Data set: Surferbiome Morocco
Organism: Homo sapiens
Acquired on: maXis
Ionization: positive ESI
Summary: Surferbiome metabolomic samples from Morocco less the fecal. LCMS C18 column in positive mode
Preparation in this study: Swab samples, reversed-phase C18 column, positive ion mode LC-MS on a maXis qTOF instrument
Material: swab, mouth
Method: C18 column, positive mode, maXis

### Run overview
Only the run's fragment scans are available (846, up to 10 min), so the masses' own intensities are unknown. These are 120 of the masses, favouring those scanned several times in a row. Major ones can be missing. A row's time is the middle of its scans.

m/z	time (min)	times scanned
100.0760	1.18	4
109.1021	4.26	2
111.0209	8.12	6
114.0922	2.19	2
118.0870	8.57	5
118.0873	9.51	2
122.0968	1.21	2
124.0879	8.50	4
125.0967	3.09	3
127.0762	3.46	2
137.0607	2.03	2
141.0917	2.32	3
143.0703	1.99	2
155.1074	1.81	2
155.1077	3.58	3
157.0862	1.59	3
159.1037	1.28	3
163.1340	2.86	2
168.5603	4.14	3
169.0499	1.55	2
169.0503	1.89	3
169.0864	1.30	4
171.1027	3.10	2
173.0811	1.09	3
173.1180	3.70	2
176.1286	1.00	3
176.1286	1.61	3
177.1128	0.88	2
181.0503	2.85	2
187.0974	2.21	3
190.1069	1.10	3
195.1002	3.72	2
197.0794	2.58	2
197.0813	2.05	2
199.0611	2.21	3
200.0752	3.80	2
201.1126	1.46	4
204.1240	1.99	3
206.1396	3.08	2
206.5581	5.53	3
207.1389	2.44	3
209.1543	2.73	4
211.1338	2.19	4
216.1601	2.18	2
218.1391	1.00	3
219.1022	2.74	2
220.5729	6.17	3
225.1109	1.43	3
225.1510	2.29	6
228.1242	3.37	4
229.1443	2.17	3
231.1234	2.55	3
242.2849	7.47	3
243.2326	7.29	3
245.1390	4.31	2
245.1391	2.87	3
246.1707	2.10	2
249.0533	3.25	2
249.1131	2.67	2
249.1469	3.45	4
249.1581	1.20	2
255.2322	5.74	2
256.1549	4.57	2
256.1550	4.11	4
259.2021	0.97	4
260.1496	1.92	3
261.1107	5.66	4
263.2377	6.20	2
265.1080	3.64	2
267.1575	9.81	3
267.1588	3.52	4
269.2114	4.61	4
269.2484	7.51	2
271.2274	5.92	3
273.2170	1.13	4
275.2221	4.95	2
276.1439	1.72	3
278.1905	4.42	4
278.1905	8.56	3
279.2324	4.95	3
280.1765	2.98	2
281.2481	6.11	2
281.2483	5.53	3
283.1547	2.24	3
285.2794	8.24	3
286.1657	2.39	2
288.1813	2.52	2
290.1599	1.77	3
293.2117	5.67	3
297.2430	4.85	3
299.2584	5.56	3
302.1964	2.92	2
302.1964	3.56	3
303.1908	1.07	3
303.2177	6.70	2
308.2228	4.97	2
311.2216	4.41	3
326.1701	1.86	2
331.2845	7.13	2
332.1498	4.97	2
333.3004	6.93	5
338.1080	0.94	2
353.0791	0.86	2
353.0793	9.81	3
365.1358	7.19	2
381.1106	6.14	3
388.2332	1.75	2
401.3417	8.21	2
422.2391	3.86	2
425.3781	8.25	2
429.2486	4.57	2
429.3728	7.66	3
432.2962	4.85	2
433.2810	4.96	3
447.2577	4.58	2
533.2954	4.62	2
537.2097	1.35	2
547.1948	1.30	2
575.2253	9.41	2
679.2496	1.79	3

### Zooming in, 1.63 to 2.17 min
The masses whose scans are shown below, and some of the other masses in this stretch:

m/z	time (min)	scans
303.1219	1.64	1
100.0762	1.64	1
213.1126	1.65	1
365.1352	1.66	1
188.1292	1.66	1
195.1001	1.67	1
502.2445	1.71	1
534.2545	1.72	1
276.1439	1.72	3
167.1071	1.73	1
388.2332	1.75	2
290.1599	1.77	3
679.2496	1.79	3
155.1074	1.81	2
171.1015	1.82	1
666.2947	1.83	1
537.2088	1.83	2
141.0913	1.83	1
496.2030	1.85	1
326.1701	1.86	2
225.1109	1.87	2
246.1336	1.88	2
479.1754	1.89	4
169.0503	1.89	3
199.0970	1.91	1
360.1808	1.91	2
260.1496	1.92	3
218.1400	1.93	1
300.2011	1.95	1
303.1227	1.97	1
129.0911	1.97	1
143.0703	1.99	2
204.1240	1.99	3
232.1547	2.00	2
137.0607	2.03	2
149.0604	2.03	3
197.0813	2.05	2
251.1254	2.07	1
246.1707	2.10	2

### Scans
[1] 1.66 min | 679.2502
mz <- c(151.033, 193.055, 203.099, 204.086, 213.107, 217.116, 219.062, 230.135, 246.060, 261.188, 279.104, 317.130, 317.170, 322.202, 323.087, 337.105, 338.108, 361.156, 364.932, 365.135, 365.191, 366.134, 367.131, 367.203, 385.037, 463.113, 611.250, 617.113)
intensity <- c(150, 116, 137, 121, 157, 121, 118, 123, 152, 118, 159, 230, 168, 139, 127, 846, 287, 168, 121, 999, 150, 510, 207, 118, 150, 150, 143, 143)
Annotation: Tentative composition C35H35N8O5S+. Confidence 0.57.
Peak assignments:
  m/z 151.033 C7H7N2S+
  m/z 203.099 C7H15N4OS+
  m/z 230.135 C10H20N3OS+
Candidates for C35H34N8O5S [M+H]+, with the chance of each:
  [C-]#[N+]C(=Cc1cc2c(s1)-c1ccc(N(C)CCOC(=O)NCc3ccc(COc4nc(N)nc5nc[nH]c45)cc3)cc1C2(C)C)C(=O)OC 20%
  COC(=O)C(C#N)=Cc1cc2c(s1)-c1ccc(N(C)CCOC(=O)NCc3ccc(COc4nc(N)nc5nc[nH]c45)cc3)cc1C2(C)C 7%
  something else 73%

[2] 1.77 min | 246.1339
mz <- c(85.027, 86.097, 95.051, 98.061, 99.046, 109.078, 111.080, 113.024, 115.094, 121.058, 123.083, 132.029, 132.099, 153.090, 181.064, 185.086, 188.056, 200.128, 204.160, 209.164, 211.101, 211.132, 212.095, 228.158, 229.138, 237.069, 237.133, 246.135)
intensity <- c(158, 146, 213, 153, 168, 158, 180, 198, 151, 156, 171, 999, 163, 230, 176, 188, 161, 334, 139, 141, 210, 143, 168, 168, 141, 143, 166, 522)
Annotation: Tentative composition C11H20NO5+. This scan alone may not settle the call.

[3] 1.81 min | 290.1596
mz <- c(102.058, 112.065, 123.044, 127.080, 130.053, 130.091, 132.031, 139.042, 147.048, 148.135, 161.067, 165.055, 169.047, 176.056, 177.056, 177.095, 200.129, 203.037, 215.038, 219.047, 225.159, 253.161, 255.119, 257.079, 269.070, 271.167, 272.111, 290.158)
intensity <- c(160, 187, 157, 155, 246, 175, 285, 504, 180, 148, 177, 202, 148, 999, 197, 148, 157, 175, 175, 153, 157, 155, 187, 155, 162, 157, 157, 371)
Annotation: By mass alone: 148.135 C7H18NO2+.

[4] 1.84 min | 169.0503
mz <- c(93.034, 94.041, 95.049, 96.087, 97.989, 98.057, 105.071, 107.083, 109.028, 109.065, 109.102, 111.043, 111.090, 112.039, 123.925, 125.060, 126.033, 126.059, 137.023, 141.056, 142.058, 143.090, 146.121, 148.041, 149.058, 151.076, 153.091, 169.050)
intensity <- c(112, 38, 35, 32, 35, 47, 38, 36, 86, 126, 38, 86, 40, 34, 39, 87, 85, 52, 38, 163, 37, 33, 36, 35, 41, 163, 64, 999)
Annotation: Ion formula C8H9O4+; adduct and structure open.

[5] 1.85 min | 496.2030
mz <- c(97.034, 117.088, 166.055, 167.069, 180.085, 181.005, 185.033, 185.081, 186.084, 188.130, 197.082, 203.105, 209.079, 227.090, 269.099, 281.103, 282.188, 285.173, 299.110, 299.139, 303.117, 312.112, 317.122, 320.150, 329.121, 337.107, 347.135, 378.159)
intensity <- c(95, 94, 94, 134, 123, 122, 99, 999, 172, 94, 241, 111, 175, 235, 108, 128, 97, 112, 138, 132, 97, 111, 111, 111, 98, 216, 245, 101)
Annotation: Tentative composition C20H34NO13+. Confidence 0.58.
Peak assignments:
  m/z 185.081 C9H13O4+
  m/z 188.130 C9H18NO3+
  m/z 197.082 C10H13O4+
  m/z 282.188 C19H24NO+
  m/z 285.173 C15H25O5+
  m/z 317.122 C14H21O8+
  m/z 347.135 C15H23O9+
  m/z 378.159 C19H24NO7+
Candidates for C20H30O13 [M+NH4]+, with the chance of each:
  Kelampayoside A, COc1cc(OC2OC(COC3OCC(O)(CO)C3O)C(O)C(O)C2O)cc(OC)c1OC 13%
  COc1cc(OC2OC(COC3OCC(O)C(O)C3O)C(O)C(O)C2O)cc(OC)c1OC 3%
  something else 84%

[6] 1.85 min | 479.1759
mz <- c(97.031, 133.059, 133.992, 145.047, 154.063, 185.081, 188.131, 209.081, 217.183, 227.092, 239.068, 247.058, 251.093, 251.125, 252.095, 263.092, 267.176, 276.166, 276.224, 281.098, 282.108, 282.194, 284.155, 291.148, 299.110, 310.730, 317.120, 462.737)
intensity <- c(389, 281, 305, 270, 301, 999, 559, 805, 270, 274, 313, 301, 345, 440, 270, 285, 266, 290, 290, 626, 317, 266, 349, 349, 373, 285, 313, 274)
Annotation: Tentative composition C20H31O13+. This scan alone may not settle the call.

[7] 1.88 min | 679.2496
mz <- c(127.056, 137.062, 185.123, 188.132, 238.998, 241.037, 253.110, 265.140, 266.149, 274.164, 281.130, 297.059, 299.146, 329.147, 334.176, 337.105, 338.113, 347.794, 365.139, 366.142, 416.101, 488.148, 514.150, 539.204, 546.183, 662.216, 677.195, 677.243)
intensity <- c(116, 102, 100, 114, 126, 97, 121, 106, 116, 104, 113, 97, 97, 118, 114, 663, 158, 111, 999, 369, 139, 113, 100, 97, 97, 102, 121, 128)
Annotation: Tentative composition C35H35N8O5S+. Confidence 0.57.
Peak assignments:
  m/z 127.056 C10H7+
  m/z 266.149 C8H20N5O5+
Candidates for C35H34N8O5S [M+H]+, with the chance of each:
  [C-]#[N+]C(=Cc1cc2c(s1)-c1ccc(N(C)CCOC(=O)NCc3ccc(COc4nc(N)nc5nc[nH]c45)cc3)cc1C2(C)C)C(=O)OC 20%
  COC(=O)C(C#N)=Cc1cc2c(s1)-c1ccc(N(C)CCOC(=O)NCc3ccc(COc4nc(N)nc5nc[nH]c45)cc3)cc1C2(C)C 6%
  something else 74%

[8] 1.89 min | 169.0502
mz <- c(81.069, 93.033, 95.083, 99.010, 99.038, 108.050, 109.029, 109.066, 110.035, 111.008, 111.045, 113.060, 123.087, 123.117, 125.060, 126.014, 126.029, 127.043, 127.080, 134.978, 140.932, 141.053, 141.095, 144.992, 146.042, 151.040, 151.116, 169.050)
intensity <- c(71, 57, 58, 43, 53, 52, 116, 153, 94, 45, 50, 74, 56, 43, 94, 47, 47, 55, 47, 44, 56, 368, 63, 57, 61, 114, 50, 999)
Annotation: Ion formula C8H9O4+; adduct and structure open.

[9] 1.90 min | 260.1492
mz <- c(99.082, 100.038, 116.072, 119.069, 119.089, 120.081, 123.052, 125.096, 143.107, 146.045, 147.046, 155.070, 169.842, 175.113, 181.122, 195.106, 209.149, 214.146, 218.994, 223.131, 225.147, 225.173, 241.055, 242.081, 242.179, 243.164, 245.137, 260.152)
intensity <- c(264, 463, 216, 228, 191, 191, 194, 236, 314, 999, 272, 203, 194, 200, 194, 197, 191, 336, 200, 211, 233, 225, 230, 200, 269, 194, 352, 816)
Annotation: Tentative composition C12H22NO5+. This scan alone may not settle the call.

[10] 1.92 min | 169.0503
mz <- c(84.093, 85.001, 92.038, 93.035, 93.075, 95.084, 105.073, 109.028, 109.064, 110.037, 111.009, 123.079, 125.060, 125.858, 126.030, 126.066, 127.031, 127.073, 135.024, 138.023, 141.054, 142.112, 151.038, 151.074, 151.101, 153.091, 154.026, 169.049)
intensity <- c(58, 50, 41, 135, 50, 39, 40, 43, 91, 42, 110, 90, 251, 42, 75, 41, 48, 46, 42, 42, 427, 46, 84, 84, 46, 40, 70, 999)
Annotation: Ion formula C8H9O4+; adduct and structure open. Confidence 0.96.
Peak assignments:
  m/z 93.035 C6H5O+ loss of C2H4O3
  m/z 109.028 C6H5O2+ loss of C2H4O2
  m/z 111.009 C5H3O3+ loss of C3H6O
  m/z 125.060 C7H9O2+ loss of CO2
  m/z 141.054 C7H9O3+ loss of CO
  m/z 169.049 C8H9O4+ precursor

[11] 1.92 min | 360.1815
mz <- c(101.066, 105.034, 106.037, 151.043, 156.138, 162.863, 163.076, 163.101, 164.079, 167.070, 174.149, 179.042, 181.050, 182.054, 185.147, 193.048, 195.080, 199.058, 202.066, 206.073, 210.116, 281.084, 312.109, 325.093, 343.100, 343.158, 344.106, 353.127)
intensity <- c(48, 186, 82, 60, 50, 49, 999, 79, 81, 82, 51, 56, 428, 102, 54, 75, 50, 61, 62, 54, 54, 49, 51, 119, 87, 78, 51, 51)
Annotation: Tentative composition C20H26NO5+. This scan alone may not settle the call. Confidence 0.85.
Peak assignments:
  m/z 105.034 C7H5O+
  m/z 156.138 C9H18NO+
  m/z 163.076 C10H11O2+
  m/z 167.070 C9H11O3+
  m/z 174.149 C9H20NO2+
  m/z 181.050 C9H9O4+
  m/z 210.116 C11H16NO3+
  m/z 343.158 C20H23O5+ loss of NH3

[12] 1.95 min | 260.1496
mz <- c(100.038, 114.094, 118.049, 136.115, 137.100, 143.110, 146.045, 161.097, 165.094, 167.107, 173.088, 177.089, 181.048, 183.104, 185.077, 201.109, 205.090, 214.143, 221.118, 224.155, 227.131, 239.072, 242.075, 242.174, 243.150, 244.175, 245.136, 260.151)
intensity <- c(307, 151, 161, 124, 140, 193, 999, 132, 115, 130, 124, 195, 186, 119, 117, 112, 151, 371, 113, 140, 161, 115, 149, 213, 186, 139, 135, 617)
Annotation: Tentative composition C12H22NO5+. This scan alone may not settle the call.

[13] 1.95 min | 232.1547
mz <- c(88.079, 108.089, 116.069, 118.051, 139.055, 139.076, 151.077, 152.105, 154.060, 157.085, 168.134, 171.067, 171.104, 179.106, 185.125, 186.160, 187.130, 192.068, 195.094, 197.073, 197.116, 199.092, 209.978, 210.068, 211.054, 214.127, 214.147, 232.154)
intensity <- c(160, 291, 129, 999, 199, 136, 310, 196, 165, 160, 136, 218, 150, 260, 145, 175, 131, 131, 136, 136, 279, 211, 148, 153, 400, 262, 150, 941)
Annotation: Tentative composition C11H22NO4+. Some main peaks are unassigned, so the spectrum may be mixed.

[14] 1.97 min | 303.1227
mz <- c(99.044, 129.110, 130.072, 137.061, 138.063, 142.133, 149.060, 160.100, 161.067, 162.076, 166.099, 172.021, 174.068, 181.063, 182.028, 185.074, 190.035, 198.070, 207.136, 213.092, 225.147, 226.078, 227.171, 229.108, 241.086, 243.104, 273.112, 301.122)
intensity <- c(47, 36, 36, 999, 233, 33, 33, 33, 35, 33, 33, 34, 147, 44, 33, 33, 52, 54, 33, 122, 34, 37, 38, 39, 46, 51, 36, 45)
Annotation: Tentative composition C17H19O5+. Confidence 0.55.
Peak assignments:
  m/z 99.044 C5H7O2+
  m/z 137.061 C8H9O2+
  m/z 213.092 C14H13O2+ loss of C3H6O3
  m/z 241.086 C15H13O3+ loss of C2H6O2
  m/z 243.104 C15H15O3+ loss of C2H4O2

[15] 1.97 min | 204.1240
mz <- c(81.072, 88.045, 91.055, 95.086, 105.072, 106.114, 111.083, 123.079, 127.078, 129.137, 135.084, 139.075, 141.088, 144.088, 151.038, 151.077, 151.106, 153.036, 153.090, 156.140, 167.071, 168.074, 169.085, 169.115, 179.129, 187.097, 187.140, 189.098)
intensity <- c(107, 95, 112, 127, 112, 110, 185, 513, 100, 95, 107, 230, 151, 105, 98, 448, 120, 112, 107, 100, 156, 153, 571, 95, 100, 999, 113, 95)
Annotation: Ion formula C9H18NO4+; adduct and structure open.

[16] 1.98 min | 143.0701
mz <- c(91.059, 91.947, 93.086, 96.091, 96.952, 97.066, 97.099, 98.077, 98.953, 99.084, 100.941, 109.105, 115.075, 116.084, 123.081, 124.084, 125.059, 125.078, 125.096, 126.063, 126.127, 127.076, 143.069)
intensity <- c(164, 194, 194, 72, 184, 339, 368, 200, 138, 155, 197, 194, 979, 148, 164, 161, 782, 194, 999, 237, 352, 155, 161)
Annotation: Tentative composition C7H11O3+. This scan alone may not settle the call.

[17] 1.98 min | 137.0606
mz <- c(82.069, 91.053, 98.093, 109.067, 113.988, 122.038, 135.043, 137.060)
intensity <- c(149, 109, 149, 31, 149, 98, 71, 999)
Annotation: Tentative composition C8H9O2+. This scan alone may not settle the call.

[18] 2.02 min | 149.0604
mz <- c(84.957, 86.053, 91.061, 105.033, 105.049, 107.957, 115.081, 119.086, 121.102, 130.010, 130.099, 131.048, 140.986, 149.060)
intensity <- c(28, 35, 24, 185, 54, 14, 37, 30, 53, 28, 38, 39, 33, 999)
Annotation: Ion C9H9O2+, likely [M+H]+ of C9H8O2; structure open.

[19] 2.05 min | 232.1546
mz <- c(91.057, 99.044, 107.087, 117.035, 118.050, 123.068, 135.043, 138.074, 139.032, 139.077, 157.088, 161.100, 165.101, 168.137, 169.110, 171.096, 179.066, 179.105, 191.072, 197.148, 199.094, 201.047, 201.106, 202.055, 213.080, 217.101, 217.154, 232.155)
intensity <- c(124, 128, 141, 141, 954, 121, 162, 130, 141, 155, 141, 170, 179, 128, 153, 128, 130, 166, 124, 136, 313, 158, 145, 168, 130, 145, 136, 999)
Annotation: Tentative composition C11H22NO4+. This scan alone may not settle the call.

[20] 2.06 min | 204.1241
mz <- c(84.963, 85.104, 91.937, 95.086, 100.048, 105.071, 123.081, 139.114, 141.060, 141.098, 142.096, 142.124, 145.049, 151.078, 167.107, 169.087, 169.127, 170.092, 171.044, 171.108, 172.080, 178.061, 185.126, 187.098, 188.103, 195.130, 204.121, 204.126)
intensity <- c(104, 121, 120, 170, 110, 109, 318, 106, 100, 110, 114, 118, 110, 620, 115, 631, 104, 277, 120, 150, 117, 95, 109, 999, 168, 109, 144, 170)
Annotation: Ion formula C9H18NO4+; adduct and structure open. Confidence 0.97.
Peak assignments:
  m/z 95.086 C7H11+
  m/z 105.071 C8H9+
  m/z 123.081 C8H11O+
  m/z 145.049 C6H9O4+ loss of C3H9N
  m/z 151.078 C9H11O2+ loss of 2 H2O + NH3
  m/z 169.087 C9H13O3+ loss of H2O + NH3
  m/z 187.098 C9H15O4+ loss of NH3
  m/z 204.126 C9H18NO4+ precursor

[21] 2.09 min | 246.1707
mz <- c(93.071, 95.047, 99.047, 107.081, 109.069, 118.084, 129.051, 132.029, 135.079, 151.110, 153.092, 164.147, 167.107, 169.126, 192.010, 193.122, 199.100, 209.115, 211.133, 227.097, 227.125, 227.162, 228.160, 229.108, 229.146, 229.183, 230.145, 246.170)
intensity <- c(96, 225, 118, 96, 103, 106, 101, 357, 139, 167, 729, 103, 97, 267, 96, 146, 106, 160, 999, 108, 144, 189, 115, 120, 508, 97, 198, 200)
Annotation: Tentative composition C12H24NO4+. Confidence 0.81.
Peak assignments:
  m/z 93.071 C7H9+
  m/z 99.047 C5H7O2+
  m/z 132.029 C4H6NO4+
  m/z 153.092 C9H13O2+
  m/z 167.107 C10H15O2+
  m/z 193.122 C12H17O2+ loss of 2 H2O + NH3
  m/z 211.133 C12H19O3+ loss of H2O + NH3
  m/z 228.160 C12H22NO3+ loss of H2O
  m/z 229.146 C12H21O4+ loss of NH3
  m/z 246.170 C12H24NO4+ precursor

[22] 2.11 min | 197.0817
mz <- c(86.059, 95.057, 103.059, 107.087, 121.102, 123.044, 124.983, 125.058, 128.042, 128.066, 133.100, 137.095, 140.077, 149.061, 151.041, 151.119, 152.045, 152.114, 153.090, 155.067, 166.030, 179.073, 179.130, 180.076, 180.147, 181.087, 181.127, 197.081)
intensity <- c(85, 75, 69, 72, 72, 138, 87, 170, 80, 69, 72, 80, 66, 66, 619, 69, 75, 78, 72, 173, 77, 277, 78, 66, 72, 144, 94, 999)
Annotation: Ion formula C10H13O4+; adduct and structure open.

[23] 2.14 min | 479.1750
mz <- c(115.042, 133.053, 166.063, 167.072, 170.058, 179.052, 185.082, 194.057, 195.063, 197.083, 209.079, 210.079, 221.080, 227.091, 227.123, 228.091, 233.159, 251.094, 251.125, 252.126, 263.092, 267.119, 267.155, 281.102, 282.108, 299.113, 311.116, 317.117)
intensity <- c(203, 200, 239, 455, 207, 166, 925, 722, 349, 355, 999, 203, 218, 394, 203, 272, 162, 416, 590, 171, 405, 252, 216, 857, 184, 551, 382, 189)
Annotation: Ion formula C20H31O13+; adduct and structure open. This scan alone may not settle the call. Confidence 0.92.
Peak assignments:
  m/z 115.042 C5H7O3+
  m/z 167.072 C9H11O3+
  m/z 179.052 C13H7O+
  m/z 185.082 C9H13O4+
  m/z 197.083 C10H13O4+
  m/z 251.094 C13H15O5+
  m/z 263.092 C14H15O5+
  m/z 281.102 C14H17O6+
  m/z 299.113 C14H19O7+
  m/z 311.116 C15H19O7+

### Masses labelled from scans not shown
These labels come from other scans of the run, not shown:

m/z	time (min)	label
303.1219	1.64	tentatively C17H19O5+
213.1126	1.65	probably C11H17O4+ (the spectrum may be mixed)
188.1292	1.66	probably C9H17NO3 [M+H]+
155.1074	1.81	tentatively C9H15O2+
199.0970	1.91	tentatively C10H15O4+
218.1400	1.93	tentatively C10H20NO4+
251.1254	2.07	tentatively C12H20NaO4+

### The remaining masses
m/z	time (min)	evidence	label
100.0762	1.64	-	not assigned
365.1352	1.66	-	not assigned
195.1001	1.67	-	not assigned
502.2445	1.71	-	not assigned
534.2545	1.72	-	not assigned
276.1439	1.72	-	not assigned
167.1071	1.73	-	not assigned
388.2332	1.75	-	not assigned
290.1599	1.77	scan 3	not assigned
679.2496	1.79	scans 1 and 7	tentatively C35H35N8O5S+
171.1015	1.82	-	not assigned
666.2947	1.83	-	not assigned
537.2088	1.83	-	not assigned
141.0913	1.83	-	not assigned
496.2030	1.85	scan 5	tentatively C20H34NO13+
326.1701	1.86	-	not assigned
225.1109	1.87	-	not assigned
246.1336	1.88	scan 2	tentatively C11H20NO5+
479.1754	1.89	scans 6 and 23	tentatively C20H31O13+
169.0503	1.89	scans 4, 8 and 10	probably C8H9O4+
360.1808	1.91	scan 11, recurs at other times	tentatively C20H26NO5+ (perhaps background, or a peak's tail)
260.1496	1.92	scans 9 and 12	tentatively C12H22NO5+
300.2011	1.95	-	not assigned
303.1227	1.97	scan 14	tentatively C17H19O5+
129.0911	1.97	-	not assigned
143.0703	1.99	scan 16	tentatively C7H11O3+
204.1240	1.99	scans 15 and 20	probably C9H18NO4+
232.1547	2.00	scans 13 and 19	tentatively C11H22NO4+ (the spectrum may be mixed)
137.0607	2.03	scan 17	tentatively C8H9O2+
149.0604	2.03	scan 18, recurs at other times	probably C9H8O2 [M+H]+ (perhaps background, or a peak's tail)
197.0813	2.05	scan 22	probably C10H13O4+
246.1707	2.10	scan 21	tentatively C12H24NO4+